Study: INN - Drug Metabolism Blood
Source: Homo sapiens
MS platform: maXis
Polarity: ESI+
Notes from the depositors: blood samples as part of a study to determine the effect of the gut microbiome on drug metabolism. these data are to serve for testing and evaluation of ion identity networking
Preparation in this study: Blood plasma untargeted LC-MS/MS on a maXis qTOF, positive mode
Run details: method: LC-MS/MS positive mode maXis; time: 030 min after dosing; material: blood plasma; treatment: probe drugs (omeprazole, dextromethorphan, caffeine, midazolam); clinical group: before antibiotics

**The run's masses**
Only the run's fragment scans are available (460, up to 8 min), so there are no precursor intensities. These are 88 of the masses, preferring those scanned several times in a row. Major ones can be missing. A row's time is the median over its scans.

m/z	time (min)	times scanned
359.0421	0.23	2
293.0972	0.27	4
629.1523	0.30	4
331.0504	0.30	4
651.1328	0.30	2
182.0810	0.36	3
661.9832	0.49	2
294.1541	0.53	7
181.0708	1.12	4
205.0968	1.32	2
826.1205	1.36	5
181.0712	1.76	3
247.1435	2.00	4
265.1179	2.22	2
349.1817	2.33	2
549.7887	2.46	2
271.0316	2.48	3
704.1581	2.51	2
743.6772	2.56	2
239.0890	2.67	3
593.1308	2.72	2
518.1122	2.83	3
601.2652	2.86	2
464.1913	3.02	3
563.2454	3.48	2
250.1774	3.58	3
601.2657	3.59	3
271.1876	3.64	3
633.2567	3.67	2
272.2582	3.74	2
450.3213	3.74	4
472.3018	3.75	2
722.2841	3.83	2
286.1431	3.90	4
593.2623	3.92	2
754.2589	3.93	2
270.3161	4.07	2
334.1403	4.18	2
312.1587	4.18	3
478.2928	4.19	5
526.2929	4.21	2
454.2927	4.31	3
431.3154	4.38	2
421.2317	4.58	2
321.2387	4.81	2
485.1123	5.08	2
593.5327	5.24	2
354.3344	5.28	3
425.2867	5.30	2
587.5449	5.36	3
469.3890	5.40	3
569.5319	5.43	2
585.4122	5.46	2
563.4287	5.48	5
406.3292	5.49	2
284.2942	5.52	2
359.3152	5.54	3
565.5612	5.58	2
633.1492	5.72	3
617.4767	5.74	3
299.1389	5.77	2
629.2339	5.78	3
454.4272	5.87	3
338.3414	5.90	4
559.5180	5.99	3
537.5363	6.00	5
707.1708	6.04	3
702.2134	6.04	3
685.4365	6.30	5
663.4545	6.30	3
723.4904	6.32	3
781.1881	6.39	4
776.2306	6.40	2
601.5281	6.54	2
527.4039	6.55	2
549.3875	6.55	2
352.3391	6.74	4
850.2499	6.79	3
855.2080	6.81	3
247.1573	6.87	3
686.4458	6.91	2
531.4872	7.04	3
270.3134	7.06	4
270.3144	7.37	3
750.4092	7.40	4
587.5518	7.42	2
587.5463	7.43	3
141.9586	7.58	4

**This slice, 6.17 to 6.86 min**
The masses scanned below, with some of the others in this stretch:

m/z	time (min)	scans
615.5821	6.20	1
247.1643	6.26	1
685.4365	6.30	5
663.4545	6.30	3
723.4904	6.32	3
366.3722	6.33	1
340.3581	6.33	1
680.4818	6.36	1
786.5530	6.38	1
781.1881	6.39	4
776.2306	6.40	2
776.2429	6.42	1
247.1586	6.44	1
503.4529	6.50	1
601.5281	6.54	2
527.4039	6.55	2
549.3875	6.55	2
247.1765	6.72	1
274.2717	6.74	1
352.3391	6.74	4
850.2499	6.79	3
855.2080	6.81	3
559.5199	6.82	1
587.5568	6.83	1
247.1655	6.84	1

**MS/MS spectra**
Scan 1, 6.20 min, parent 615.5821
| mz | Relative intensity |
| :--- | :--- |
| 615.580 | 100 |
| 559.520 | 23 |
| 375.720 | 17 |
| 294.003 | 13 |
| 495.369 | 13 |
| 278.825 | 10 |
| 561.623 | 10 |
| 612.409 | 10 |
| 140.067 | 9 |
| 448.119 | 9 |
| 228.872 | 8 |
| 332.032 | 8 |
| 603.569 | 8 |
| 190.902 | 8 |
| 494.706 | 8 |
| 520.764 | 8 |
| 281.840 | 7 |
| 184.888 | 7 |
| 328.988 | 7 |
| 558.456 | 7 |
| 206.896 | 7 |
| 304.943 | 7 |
Tentative composition C38H76N2NaO2+. This ion alone may not settle the call.

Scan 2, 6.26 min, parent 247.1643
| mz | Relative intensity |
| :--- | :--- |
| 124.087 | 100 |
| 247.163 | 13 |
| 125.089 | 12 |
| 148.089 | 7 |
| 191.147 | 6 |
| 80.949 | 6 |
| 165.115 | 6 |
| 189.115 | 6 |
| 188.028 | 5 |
Tentative composition C12H19N6+.
Fragment ions:
- m/z 189.115 C10H13N4+ loss of C2H6N2
- m/z 165.115 C8H13N4+ loss of C4H6N2
- m/z 124.087 C6H10N3+

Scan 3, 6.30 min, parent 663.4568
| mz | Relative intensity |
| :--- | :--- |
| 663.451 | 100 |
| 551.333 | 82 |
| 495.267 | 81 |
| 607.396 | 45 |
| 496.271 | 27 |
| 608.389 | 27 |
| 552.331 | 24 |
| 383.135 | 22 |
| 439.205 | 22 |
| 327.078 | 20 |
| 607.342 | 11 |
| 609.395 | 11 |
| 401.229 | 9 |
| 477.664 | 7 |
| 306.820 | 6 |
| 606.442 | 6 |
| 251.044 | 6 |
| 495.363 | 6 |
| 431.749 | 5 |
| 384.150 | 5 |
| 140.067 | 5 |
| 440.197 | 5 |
Level 3: C42H63O4P | [M+H]+ | Tris(2,4-di-tert-butylphenyl)phosphate or isomer | CC(C)(C)c1ccc(OP(=O)(Oc2ccc(C(C)(C)C)cc2C(C)(C)C)Oc2ccc(C(C)(C)C)cc2C(C)(C)C)c(C(C)(C)C)c1. Compound class: Organic acids and derivatives > Organic phosphoric acids and derivatives.
Fragment ions:
- m/z 663.451 precursor
- m/z 607.396 C38H56O4P+ loss of C4H8
- m/z 551.333 C34H48O4P+
- m/z 495.267 C30H40O4P+
- m/z 439.205 C26H32O4P+

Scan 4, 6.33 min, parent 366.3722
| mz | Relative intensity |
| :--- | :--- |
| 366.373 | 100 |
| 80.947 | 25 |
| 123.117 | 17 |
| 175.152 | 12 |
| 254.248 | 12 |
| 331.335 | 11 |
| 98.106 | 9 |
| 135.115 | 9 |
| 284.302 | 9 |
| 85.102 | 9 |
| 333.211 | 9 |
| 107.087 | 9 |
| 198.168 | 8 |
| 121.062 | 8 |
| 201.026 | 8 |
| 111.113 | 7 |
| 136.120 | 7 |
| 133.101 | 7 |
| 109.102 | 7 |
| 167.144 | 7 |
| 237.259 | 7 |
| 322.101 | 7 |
Composition C24H48NO+; not identified further. This scan alone may not settle the call.

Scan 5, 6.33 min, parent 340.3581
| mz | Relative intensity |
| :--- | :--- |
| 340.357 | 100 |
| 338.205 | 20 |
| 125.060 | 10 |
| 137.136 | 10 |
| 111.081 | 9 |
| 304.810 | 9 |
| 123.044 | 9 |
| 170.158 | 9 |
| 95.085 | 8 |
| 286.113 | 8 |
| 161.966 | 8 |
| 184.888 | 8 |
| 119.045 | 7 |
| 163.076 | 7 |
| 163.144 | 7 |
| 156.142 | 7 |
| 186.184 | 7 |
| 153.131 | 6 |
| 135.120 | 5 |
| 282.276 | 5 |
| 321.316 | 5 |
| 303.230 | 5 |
Tentative composition C22H46NO+. This scan alone may not settle the call.

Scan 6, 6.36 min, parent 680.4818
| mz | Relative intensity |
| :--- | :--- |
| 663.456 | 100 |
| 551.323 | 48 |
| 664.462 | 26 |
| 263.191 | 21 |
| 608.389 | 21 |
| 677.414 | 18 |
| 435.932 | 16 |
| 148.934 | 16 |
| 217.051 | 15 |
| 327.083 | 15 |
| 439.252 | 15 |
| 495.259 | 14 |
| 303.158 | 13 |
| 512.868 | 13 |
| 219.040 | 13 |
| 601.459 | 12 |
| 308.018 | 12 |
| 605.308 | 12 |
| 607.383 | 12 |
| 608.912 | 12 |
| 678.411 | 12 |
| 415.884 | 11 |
Appears at about the same time as scan 3, and together they fit one molecule, C42H63O4P, as [M+H]+ there and [M+NH4]+ here. So this ion is probably C42H67NO4P+.

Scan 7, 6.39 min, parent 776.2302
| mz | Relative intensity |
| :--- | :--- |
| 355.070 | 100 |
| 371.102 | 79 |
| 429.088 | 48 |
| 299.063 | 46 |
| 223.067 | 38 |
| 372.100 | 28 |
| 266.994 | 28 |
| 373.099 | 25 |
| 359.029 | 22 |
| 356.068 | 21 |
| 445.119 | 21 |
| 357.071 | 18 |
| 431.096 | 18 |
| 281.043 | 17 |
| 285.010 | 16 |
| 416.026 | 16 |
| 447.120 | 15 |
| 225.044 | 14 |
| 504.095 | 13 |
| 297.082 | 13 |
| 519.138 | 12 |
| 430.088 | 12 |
Reads as siloxane background ion. This scan alone may not settle the call.

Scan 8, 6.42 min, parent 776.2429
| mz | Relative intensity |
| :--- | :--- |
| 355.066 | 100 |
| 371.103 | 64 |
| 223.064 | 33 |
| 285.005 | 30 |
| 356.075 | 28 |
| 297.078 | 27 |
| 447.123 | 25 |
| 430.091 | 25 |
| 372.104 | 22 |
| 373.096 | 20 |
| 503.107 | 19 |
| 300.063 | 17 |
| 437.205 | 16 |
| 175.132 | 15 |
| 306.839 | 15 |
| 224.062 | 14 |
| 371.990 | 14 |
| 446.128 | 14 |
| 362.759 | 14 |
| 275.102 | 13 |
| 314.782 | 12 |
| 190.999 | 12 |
Reads as siloxane background ion. This scan alone may not settle the call.

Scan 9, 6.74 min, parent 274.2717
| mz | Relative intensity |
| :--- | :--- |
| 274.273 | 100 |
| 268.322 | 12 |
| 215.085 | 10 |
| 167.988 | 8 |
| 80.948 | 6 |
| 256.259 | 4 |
Tentative composition C16H36NO2+. This scan alone may not settle the call.

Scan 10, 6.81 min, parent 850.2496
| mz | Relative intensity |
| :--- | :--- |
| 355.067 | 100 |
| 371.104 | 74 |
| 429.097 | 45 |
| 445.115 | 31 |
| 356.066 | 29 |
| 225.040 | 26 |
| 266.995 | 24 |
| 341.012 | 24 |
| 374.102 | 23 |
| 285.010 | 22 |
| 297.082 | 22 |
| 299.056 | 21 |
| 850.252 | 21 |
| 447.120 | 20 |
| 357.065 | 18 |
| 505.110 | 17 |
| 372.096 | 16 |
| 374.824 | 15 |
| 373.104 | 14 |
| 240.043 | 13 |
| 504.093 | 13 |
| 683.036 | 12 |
Reads as siloxane background ion. This scan alone may not settle the call.

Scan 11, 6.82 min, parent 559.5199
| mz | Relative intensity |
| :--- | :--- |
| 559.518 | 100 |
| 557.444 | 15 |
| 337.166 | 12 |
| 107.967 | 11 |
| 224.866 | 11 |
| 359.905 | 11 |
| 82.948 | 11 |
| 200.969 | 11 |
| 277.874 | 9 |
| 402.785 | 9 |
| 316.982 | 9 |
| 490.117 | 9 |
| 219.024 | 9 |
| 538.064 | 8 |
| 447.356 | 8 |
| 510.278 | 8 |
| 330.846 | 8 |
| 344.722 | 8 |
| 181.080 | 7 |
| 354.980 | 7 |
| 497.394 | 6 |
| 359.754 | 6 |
Tentative composition C34H68N2NaO2+. This ion alone may not settle the call.

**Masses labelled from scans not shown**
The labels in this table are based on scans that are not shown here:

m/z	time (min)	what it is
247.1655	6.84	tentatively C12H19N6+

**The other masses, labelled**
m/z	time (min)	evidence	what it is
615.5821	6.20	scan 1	tentatively C38H76N2NaO2+
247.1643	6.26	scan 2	tentatively C12H19N6+
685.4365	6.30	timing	probably [M+Na]+ of the molecule that gives 663.4545 (tentatively Tris(2,4-di-tert-butylphenyl)phosphate or an isomer), usually a lab contaminant
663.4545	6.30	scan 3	tentatively Tris(2,4-di-tert-butylphenyl)phosphate or an isomer, C42H63O4P [M+H]+, usually a lab contaminant
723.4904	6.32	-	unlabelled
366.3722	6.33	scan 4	probably C24H48NO+
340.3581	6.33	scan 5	tentatively C22H46NO+
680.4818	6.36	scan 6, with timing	probably [M+NH4]+ of the molecule that gives 663.4545 (tentatively Tris(2,4-di-tert-butylphenyl)phosphate or an isomer), usually a lab contaminant
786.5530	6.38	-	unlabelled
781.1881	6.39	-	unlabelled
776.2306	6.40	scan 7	probably a siloxane background ion
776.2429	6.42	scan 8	probably a siloxane background ion
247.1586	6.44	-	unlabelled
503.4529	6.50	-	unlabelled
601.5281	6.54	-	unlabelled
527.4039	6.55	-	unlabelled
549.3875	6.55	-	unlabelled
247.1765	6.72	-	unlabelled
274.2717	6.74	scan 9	tentatively C16H36NO2+
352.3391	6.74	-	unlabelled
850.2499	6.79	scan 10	probably a siloxane background ion
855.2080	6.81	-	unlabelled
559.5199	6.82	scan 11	tentatively C34H68N2NaO2+
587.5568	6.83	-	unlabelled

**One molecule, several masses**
- At 6.30 min, 3 masses probably come from one molecule, tentatively Tris(2,4-di-tert-butylphenyl)phosphate or an isomer (C42H63O4P), usually a lab contaminant: 663.4545 [M+H]+, 685.4365 [M+Na]+ and 680.4818 [M+NH4]+.